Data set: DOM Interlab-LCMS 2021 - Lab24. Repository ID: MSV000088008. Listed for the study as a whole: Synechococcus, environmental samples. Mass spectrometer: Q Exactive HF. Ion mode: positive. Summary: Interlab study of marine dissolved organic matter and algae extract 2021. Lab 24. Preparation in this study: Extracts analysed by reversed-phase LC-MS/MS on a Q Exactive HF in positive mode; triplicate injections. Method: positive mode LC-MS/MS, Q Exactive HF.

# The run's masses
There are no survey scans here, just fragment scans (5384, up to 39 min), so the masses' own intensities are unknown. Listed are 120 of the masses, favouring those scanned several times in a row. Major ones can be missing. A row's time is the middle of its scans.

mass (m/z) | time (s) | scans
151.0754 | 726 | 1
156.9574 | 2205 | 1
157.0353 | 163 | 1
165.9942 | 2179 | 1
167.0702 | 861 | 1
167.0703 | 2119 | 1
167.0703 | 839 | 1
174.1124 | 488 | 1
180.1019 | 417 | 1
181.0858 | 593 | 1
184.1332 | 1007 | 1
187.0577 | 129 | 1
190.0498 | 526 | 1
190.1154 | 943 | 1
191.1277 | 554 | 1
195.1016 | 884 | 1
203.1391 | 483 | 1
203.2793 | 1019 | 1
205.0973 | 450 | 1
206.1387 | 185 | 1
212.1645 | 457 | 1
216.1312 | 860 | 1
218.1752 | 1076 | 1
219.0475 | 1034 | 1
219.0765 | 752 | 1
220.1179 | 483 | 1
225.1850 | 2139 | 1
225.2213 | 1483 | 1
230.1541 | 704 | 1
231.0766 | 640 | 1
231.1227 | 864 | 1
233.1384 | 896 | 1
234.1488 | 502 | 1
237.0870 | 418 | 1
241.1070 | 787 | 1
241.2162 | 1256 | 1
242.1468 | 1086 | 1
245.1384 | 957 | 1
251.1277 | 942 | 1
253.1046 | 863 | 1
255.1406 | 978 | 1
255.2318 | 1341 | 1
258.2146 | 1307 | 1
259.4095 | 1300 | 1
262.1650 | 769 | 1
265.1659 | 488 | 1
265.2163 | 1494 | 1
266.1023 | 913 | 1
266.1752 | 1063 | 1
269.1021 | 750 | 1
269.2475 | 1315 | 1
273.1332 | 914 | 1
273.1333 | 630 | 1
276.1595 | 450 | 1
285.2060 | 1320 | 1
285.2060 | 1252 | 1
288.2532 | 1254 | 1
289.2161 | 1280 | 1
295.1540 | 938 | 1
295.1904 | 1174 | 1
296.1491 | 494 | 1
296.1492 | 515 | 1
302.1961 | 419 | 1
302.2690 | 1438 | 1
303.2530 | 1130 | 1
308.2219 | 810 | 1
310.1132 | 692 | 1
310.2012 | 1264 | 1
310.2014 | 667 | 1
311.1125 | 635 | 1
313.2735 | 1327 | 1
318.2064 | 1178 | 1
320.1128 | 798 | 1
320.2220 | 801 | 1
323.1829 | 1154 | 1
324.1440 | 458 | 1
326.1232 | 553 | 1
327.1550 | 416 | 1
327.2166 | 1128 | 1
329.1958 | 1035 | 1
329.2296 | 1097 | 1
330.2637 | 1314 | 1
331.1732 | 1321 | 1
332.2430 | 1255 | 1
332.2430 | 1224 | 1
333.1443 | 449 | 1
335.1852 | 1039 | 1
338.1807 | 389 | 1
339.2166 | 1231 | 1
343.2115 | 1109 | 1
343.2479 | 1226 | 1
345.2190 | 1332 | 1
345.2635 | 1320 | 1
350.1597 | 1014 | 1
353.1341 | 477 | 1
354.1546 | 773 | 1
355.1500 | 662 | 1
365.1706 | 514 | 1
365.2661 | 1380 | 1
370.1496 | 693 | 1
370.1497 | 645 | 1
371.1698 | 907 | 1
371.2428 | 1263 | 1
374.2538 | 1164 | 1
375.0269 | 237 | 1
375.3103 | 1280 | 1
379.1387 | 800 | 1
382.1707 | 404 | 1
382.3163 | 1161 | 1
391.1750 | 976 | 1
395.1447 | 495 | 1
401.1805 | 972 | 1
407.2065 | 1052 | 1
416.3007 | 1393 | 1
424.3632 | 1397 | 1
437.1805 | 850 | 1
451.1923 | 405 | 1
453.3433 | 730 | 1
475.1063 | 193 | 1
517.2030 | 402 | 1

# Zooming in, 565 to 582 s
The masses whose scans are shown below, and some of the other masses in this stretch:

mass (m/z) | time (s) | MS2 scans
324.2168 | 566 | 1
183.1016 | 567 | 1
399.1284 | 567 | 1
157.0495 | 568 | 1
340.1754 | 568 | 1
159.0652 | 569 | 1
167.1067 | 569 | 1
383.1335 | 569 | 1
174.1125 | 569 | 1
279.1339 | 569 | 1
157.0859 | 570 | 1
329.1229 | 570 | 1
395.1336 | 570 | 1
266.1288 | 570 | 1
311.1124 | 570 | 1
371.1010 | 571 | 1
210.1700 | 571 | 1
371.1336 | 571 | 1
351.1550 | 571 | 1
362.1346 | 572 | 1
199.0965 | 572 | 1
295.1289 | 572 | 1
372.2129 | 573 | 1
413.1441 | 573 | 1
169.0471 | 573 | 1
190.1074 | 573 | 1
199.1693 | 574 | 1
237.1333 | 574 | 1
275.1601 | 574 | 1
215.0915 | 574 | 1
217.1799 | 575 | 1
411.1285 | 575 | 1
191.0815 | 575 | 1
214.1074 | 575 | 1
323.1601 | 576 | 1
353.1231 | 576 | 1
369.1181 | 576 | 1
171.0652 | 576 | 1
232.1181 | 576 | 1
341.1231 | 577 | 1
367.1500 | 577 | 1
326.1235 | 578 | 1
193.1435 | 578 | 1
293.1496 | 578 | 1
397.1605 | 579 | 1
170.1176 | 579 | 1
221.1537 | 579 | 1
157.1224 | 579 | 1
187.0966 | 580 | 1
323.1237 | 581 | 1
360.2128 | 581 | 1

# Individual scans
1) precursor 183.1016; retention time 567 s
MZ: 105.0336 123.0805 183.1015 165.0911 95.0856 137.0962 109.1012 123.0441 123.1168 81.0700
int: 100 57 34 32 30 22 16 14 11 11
C10H15O3+; most likely C10H14O3 as [M+H]+. No structure assigned.
Peak formulas, by exact mass: 81.0700 C6H9+; 95.0856 C7H11+; 105.0336 C7H5O+; 109.1012 C8H13+; 123.0441 C7H7O2+; 123.0805 C8H11O+; 137.0962 C9H13O+; 165.0911 C10H13O2+; 183.1015 precursor

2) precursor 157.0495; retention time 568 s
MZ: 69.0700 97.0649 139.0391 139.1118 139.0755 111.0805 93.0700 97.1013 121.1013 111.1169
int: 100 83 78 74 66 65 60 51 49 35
Tentative composition C7H9O4+. This spectrum alone may not be enough to confirm it.

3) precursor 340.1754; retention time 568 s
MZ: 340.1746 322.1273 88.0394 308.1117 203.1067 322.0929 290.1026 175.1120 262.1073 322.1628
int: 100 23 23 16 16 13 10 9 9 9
C17H26NO6+; most likely C17H25NO6 as [M+H]+. No structure assigned. A better scan would help confirm this.
Peak formulas, by exact mass: 88.0394 C3H6NO2+; 175.1120 C12H15O+; 203.1067 C13H15O2+; 262.1073 C14H16NO4+; 340.1746 precursor

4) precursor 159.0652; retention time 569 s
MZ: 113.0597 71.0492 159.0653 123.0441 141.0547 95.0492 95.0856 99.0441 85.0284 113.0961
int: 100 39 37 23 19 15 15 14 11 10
C7H11O4+; most likely C7H10O4 as [M+H]+. No structure assigned.
Peak formulas, by exact mass: 71.0492 C4H7O+; 85.0284 C4H5O2+; 95.0492 C6H7O+; 99.0441 C5H7O2+; 113.0597 C6H9O2+; 123.0441 C7H7O2+; 141.0547 C7H9O3+; 159.0653 precursor

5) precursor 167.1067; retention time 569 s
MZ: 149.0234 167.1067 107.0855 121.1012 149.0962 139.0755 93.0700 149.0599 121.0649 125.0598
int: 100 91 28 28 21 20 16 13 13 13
C10H15O2+; most likely C10H14O2 as [M+H]+. No structure assigned.
Peak formulas, by exact mass: 93.0700 C7H9+; 107.0855 C8H11+; 121.0649 C8H9O+; 121.1012 C9H13+; 125.0598 C7H9O2+; 139.0755 C8H11O2+; 149.0962 C10H13O+; 167.1067 precursor

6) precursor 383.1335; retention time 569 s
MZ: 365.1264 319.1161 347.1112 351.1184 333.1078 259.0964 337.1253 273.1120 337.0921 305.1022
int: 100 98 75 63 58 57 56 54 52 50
C18H23O9+; most likely C18H22O9 as [M+H]+. No structure assigned.
Peak formulas, by exact mass: 259.0964 C15H15O4+; 273.1120 C16H17O4+; 305.1022 C16H17O6+; 337.0921 C16H17O8+

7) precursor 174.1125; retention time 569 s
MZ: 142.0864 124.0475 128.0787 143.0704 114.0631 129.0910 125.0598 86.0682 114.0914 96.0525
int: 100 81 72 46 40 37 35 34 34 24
Tentative composition C8H16NO3+.
Peak formulas, by exact mass: 114.0914 C6H12NO+; 125.0598 C7H9O2+; 129.0910 C7H13O2+; 142.0864 C7H12NO2+; 143.0704 C7H11O3+

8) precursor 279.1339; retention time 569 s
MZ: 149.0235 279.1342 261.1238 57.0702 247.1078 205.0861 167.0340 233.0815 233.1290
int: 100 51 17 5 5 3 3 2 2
Composition C14H19N2O4+; not identified further.
Peak formulas, by exact mass: 57.0702 C4H9+; 149.0235 C8H5O3+; 247.1078 C13H15N2O3+; 261.1238 C14H17N2O3+; 279.1342 precursor

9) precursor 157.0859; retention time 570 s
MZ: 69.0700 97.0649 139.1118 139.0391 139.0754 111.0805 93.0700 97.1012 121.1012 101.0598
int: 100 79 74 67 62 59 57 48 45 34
C8H13O3+; most likely C8H12O3 as [M+H]+. No structure assigned.
Peak formulas, by exact mass: 69.0700 C5H9+; 93.0700 C7H9+; 97.0649 C6H9O+; 101.0598 C5H9O2+; 111.0805 C7H11O+; 139.0754 C8H11O2+

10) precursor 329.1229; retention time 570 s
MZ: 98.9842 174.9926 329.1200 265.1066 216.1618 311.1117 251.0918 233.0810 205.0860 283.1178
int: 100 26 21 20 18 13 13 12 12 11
C15H21O8+; most likely C15H20O8 as [M+H]+. No structure assigned.

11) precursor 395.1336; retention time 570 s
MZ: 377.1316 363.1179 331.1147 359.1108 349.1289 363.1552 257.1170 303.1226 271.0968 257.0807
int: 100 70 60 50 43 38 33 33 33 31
Mass differences fit CH2O2 to 349.1289.

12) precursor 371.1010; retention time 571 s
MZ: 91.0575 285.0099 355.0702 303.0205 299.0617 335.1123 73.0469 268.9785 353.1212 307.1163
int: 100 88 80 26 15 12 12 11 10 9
Reads as siloxane background ion.

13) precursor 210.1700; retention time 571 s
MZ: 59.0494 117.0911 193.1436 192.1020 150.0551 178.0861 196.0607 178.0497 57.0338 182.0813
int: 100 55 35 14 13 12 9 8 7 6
C9H24NO4+; most likely C9H20O4 as [M+NH4]+. No structure assigned. Likely class: Organooxygen compounds.
Peak formulas, by exact mass: 57.0338 C3H5O+; 59.0494 C3H7O+; 117.0911 C6H13O2+; 193.1436 C9H21O4+

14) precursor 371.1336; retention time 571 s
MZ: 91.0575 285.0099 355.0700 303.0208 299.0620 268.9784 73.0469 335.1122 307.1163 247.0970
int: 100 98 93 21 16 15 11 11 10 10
Reads as siloxane background ion.

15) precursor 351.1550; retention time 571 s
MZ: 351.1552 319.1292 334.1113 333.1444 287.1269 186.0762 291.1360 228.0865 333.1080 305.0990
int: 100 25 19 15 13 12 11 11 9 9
Tentative composition C17H23N2O6+. A better scan would help confirm this.
Peak formulas, by exact mass: 186.0762 C8H12NO4+; 228.0865 C10H14NO5+; 319.1292 C16H19N2O5+; 333.1444 C17H21N2O5+; 351.1552 precursor

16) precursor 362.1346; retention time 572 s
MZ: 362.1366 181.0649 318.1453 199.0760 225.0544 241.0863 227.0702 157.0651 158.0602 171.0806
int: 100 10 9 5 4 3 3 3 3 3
Tentative formulas, best first: C17H20N3O6+ 0.80. Top candidate: [M+H]+ of C17H19N3O6. Assuming C17H20N3O6+: assigned product ions: 318.1453 C16H20N3O4+, 241.0863 C15H13O3+, 227.0702 C14H11O3+, 225.0544 C14H9O3+, 199.0760 C13H11O2+, 181.0649 C13H9O+, 171.0806 C12H11O+, 158.0602 C10H8NO+, 157.0651 C11H9O+. Mass differences fit CO2 to 318.1453.

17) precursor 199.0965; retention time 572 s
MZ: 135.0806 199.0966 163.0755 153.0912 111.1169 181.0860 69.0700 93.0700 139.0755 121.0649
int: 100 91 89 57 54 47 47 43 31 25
Composition C10H15O4+; not identified further.
Peak formulas, by exact mass: 69.0700 C5H9+; 93.0700 C7H9+; 111.1169 C8H15+; 121.0649 C8H9O+; 135.0806 C9H11O+; 139.0755 C8H11O2+; 153.0912 C9H13O2+; 163.0755 C10H11O2+; 181.0860 C10H13O3+; 199.0966 precursor

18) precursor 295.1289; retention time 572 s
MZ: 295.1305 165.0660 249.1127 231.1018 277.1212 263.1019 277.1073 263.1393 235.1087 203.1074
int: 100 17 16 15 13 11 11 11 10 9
C14H19N2O5+; most likely C14H18N2O5 as [M+H]+. No structure assigned.
Peak formulas, by exact mass: 165.0660 C8H9N2O2+; 203.1074 C13H15O2+; 235.1087 C12H15N2O3+; 263.1019 C13H15N2O4+; 295.1305 precursor
Candidates for C14H18N2O5 [M+H]+, with the chance of each: 0.20 NC(=O)CCC(NC(Cc1ccccc1)C(=O)O)C(=O)O; 0.80 something else

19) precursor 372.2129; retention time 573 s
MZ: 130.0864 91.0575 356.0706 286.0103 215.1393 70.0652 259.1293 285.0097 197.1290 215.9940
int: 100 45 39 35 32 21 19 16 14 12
C17H30N3O6+; most likely C17H29N3O6 as [M+H]+. No structure assigned.
Peak formulas, by exact mass: 70.0652 C4H8N+; 130.0864 C6H12NO2+; 197.1290 C10H17N2O2+; 215.1393 C10H19N2O3+; 259.1293 C11H19N2O5+

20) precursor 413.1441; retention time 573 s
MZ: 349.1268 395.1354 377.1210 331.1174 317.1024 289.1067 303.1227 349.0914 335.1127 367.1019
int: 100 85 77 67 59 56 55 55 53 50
C19H25O10+; most likely C19H24O10 as [M+H]+. No structure assigned.
Peak formulas, by exact mass: 289.1067 C16H17O5+; 303.1227 C17H19O5+; 317.1024 C17H17O6+; 331.1174 C18H19O6+; 335.1127 C17H19O7+; 349.0914 C17H17O8+; 367.1019 C17H19O9+

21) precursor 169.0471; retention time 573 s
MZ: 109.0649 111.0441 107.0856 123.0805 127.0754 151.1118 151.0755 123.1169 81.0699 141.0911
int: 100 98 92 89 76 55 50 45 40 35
Tentative composition C6H10NaO4+. Much of the strong signal is not assigned to this ion.

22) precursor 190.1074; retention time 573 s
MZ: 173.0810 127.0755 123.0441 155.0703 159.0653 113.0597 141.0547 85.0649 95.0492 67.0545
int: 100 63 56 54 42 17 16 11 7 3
C8H16NO4+; most likely C8H12O4 as [M+NH4]+. No structure assigned.
Peak formulas, by exact mass: 85.0649 C5H9O+; 95.0492 C6H7O+; 113.0597 C6H9O2+; 123.0441 C7H7O2+; 127.0755 C7H11O2+; 141.0547 C7H9O3+; 155.0703 C8H11O3+; 159.0653 C7H11O4+; 173.0810 C8H13O4+
Candidates for C8H12O4 [M+NH4]+, with the chance of each: 0.13 methyl 5,5-dimethyl-2-oxooxolane-3-carboxylate, COC(=O)C1CC(C)(C)OC1=O; 0.03 methyl (2R,3R)-2,3-dimethyl-5-oxooxolane-2-carboxylate, COC(=O)C1(C)OC(=O)CC1C; 0.84 something else

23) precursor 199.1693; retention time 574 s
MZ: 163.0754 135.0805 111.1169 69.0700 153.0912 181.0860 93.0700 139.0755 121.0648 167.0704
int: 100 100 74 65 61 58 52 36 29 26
C12H23O2+; most likely C12H22O2 as [M+H]+. No structure assigned. Much of the strong signal is not assigned to this ion.

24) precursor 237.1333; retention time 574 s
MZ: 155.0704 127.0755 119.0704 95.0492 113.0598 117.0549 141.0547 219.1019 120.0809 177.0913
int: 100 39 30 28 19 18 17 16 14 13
Tentative formulas, best first: C10H21O6+ 0.29. Low-mass fragments fit 120.0809 C8H10N+, 119.0704 C5H11O3+, 117.0549 C5H9O3+.

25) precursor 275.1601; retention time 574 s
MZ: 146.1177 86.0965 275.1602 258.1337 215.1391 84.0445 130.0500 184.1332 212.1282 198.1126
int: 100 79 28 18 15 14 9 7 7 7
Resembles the [M+H]+ spectrum of gamma-Glutamylleucine (CC(C)CC(NC(=O)CCC(N)C(=O)O)C(=O)O, m/z 261.1445); the precursor differs by +CH2. Likely C12H22N2O5, observed as [M+H]+. The formula is firmer than the structure.
Peak formulas, by exact mass: 84.0445 C4H6NO+; 86.0965 C5H12N+; 130.0500 C5H8NO3+; 146.1177 C7H16NO2+; 184.1332 C10H18NO2+; 198.1126 C10H16NO3+; 212.1282 C11H18NO3+; 258.1337 C12H20NO5+; 275.1602 precursor

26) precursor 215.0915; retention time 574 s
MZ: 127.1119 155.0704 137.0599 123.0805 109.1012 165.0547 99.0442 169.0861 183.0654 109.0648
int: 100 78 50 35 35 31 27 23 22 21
Composition C10H15O5+; not identified further.
Peak formulas, by exact mass: 99.0442 C5H7O2+; 109.0648 C7H9O+; 109.1012 C8H13+; 123.0805 C8H11O+; 127.1119 C8H15O+; 137.0599 C8H9O2+; 155.0704 C8H11O3+; 165.0547 C9H9O3+; 169.0861 C9H13O3+; 183.0654 C9H11O4+

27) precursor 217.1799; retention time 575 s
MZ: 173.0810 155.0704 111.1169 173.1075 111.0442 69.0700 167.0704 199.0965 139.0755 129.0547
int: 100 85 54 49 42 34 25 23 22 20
C12H25O3+; most likely C12H24O3 as [M+H]+. No structure assigned. Much of the strong signal is not assigned to this ion.

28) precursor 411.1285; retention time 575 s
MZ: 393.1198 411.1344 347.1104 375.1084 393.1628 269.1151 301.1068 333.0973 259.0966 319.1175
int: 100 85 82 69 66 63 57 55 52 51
C19H23O10+; most likely C19H22O10 as [M+H]+. No structure assigned.
Peak formulas, by exact mass: 259.0966 C15H15O4+; 301.1068 C17H17O5+; 319.1175 C17H19O6+; 333.0973 C17H17O7+; 375.1084 C19H19O8+

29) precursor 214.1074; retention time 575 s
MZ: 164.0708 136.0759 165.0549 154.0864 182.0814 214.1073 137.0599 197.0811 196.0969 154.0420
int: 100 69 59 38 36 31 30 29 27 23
C10H16NO4+; most likely C10H15NO4 as [M+H]+. No structure assigned.
Peak formulas, by exact mass: 136.0759 C8H10NO+; 137.0599 C8H9O2+; 154.0864 C8H12NO2+; 164.0708 C9H10NO2+; 165.0549 C9H9O3+; 182.0814 C9H12NO3+; 196.0969 C10H14NO3+; 197.0811 C10H13O4+; 214.1073 precursor

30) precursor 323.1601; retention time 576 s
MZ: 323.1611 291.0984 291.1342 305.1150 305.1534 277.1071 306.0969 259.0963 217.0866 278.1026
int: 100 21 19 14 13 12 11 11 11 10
Composition C16H23N2O5+; not identified further. A better scan would help confirm this.
Peak formulas, by exact mass: 217.0866 C13H13O3+; 259.0963 C15H15O4+; 277.1071 C15H17O5+; 278.1026 C14H16NO5+; 291.1342 C15H19N2O4+; 323.1611 precursor

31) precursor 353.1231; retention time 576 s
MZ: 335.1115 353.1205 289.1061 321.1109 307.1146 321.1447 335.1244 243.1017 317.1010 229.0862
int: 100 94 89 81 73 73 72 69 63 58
C17H21O8+; most likely C17H20O8 as [M+H]+. No structure assigned.
Peak formulas, by exact mass: 229.0862 C14H13O3+; 243.1017 C15H15O3+; 353.1205 precursor

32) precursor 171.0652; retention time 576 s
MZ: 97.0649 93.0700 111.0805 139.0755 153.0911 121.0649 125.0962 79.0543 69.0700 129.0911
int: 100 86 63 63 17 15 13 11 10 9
Composition C8H11O4+; not identified further.
Peak formulas, by exact mass: 69.0700 C5H9+; 79.0543 C6H7+; 93.0700 C7H9+; 97.0649 C6H9O+

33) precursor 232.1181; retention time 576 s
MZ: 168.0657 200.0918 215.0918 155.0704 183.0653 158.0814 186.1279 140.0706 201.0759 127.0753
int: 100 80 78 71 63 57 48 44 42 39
Composition C10H18NO5+; not identified further.
Peak formulas, by exact mass: 127.0753 C7H11O2+; 140.0706 C7H10NO2+; 155.0704 C8H11O3+; 158.0814 C7H12NO3+; 168.0657 C8H10NO3+; 183.0653 C9H11O4+; 200.0918 C9H14NO4+; 201.0759 C9H13O5+; 215.0918 C10H15O5+

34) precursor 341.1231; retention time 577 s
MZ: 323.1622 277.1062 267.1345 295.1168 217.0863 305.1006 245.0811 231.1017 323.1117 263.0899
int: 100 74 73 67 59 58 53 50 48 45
C16H21O8+; most likely C16H20O8 as [M+H]+. No structure assigned.
Peak formulas, by exact mass: 217.0863 C13H13O3+; 231.1017 C14H15O3+; 245.0811 C14H13O4+

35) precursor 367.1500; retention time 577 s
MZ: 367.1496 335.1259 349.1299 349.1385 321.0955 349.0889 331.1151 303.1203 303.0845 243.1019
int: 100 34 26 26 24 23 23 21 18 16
Composition C17H23N2O7+; not identified further. Another ion of the same compound would help confirm this.
Peak formulas, by exact mass: 243.1019 C15H15O3+; 367.1496 precursor

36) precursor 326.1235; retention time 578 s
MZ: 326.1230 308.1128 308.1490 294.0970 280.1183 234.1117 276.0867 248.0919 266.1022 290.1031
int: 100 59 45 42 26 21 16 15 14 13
C15H20NO7+; most likely C15H19NO7 as [M+H]+. No structure assigned.
Peak formulas, by exact mass: 234.1117 C13H16NO3+; 248.0919 C13H14NO4+; 266.1022 C13H16NO5+; 276.0867 C14H14NO5+; 280.1183 C14H18NO5+; 290.1031 C15H16NO5+; 294.0970 C14H16NO6+; 308.1128 C15H18NO6+; 326.1230 precursor

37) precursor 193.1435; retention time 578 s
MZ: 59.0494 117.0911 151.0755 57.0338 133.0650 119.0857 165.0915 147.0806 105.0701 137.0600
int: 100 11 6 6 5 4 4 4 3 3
C9H21O4+; most likely C9H20O4 as [M+H]+. No structure assigned.
Peak formulas, by exact mass: 57.0338 C3H5O+; 59.0494 C3H7O+; 117.0911 C6H13O2+
Candidates for C9H20O4 [M+H]+, with the chance of each: 0.17 2-[2-(2-hydroxypropoxy)propoxy]propan-1-ol, CC(O)COC(C)COC(C)CO; 0.07 3-[3-(3-hydroxypropoxy)propoxy]propan-1-ol, OCCCOCCCOCCCO; 0.76 something else

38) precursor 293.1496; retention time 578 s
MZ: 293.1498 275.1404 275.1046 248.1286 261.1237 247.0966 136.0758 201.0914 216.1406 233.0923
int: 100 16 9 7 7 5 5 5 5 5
C15H21N2O4+; most likely C15H20N2O4 as [M+H]+. No structure assigned.
Peak formulas, by exact mass: 136.0758 C8H10NO+; 201.0914 C13H13O2+; 233.0923 C12H13N2O3+; 247.0966 C14H15O4+; 248.1286 C14H18NO3+; 261.1237 C14H17N2O3+; 293.1498 precursor
Candidates for C15H20N2O4 [M+H]+, with the chance of each: 0.40 Bripiodionen, CC(C)C1OC(=C2C(=O)C(CC(N)=O)N=C2O)C=CC1C; 0.17 Epiderstatin, CC1CC(C)C(O)=NC1=CC(=O)CC1CC(=O)N=C(O)C1; 0.43 something else

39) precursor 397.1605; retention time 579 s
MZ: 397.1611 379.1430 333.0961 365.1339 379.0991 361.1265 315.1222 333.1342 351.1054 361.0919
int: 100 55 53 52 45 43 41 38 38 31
Probably not a sample metabolite as such: calcium adduct ion, CaC12H32NO9Na+.

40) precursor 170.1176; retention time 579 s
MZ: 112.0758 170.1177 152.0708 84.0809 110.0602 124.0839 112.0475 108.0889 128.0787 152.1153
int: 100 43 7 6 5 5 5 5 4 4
C9H16NO2+; most likely C9H15NO2 as [M+H]+. No structure assigned.
Peak formulas, by exact mass: 84.0809 C5H10N+; 110.0602 C6H8NO+; 112.0758 C6H10NO+; 170.1177 precursor

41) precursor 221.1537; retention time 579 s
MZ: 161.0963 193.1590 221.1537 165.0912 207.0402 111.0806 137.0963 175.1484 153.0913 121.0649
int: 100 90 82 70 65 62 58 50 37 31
Composition C14H21O2+; not identified further.
Peak formulas, by exact mass: 111.0806 C7H11O+; 121.0649 C8H9O+; 137.0963 C9H13O+; 153.0913 C9H13O2+; 161.0963 C11H13O+; 165.0912 C10H13O2+; 175.1484 C13H19+; 193.1590 C13H21O+; 221.1537 precursor

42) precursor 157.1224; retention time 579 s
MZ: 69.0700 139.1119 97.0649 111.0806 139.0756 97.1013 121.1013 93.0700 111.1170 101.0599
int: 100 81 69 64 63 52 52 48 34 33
C9H17O2+; most likely C9H16O2 as [M+H]+. No structure assigned.
Peak formulas, by exact mass: 69.0700 C5H9+; 93.0700 C7H9+; 97.0649 C6H9O+; 97.1013 C7H13+; 101.0599 C5H9O2+; 111.0806 C7H11O+; 111.1170 C8H15+; 121.1013 C9H13+; 139.1119 C9H15O+

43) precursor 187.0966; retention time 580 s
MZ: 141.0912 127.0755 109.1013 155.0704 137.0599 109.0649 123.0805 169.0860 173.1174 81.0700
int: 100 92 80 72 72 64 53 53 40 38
Mass differences fit CH4O to 155.0704, CH2O2 to 141.0912, C2H4O2 to 127.0755, CH2O2 + H2O to 123.0805. Low-mass fragments fit 169.0860 C9H13O3+, 155.0704 C8H11O3+, 141.0912 C8H13O2+, 127.0755 C7H11O2+, 123.0805 C8H11O+, 109.1013 C8H13+, 109.0649 C7H9O+, 81.0700 C6H9+.

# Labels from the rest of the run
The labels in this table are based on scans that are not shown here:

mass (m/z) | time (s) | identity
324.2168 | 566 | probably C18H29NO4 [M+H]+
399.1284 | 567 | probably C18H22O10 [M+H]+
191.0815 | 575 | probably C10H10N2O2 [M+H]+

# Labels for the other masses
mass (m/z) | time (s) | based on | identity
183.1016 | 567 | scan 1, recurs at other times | probably C10H14O3 [M+H]+ (perhaps background, or a peak's tail)
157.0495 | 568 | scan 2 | tentatively C7H9O4+
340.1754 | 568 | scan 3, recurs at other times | probably C17H25NO6 [M+H]+ (perhaps background, or a peak's tail)
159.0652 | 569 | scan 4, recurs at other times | probably C7H10O4 [M+H]+ (perhaps background, or a peak's tail)
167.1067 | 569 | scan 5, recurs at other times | probably C10H14O2 [M+H]+ (perhaps background, or a peak's tail)
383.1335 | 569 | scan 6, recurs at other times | probably C18H22O9 [M+H]+ (perhaps background, or a peak's tail)
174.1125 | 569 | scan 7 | tentatively C8H16NO3+
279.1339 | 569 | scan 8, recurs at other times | C14H19N2O4+ (perhaps background, or a peak's tail)
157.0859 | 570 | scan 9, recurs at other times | probably C8H12O3 [M+H]+ (perhaps background, or a peak's tail)
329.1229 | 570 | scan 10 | probably C15H20O8 [M+H]+
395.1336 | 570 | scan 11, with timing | probably [M+H-H2O]+ of the molecule that gives 413.1441 (C19H24O10)
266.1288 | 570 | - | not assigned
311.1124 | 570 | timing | probably [M+H-H2O]+ of the molecule that gives 329.1229 (C15H20O8)
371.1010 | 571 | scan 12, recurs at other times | probably a siloxane background ion (perhaps background, or a peak's tail)
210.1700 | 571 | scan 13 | probably C9H20O4 [M+NH4]+
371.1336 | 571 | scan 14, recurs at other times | probably a siloxane background ion (perhaps background, or a peak's tail)
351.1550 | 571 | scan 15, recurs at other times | tentatively C17H23N2O6+ (perhaps background, or a peak's tail)
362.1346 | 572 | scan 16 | not assigned
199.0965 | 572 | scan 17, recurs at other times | C10H15O4+ (perhaps background, or a peak's tail)
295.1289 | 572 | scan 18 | probably C14H18N2O5 [M+H]+
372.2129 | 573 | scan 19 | probably C17H29N3O6 [M+H]+
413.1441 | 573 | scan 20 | probably C19H24O10 [M+H]+
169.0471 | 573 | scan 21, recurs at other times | tentatively C6H10NaO4+ (the spectrum may be mixed) (perhaps background, or a peak's tail)
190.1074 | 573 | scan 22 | probably C8H12O4 [M+NH4]+
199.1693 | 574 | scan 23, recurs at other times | probably C12H22O2 [M+H]+ (the spectrum may be mixed) (perhaps background, or a peak's tail)
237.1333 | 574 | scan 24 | not assigned
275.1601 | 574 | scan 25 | probably C12H22N2O5 [M+H]+
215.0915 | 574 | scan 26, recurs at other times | C10H15O5+ (perhaps background, or a peak's tail)
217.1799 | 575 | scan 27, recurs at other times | probably C12H24O3 [M+H]+ (the spectrum may be mixed) (perhaps background, or a peak's tail)
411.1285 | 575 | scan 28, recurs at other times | probably C19H22O10 [M+H]+ (perhaps background, or a peak's tail)
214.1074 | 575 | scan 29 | probably C10H15NO4 [M+H]+
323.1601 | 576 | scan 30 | probably C16H23N2O5+
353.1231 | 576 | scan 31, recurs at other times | probably C17H20O8 [M+H]+ (perhaps background, or a peak's tail)
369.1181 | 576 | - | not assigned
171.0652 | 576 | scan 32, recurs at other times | C8H11O4+ (perhaps background, or a peak's tail)
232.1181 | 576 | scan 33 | C10H18NO5+
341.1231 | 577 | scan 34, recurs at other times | probably C16H20O8 [M+H]+ (perhaps background, or a peak's tail)
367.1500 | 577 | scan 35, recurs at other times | probably C17H23N2O7+ (perhaps background, or a peak's tail)
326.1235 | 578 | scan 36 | probably C15H19NO7 [M+H]+
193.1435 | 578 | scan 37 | probably C9H20O4 [M+H]+
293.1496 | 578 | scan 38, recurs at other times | probably C15H20N2O4 [M+H]+ (perhaps background, or a peak's tail)
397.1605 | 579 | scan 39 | probably a calcium adduct ion
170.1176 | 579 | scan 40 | probably C9H15NO2 [M+H]+
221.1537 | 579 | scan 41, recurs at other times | C14H21O2+ (perhaps background, or a peak's tail)
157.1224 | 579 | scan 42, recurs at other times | probably C9H16O2 [M+H]+ (perhaps background, or a peak's tail)
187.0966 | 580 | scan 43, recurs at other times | not assigned (perhaps background, or a peak's tail)
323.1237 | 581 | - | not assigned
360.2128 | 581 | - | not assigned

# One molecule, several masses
- At 570 s, 2 masses probably come from one molecule, C15H20O8: 329.1229 [M+H]+ and 311.1124 [M+H-H2O]+.
- At 573 s, 2 masses probably come from one molecule, C19H24O10: 413.1441 [M+H]+ and 395.1336 [M+H-H2O]+.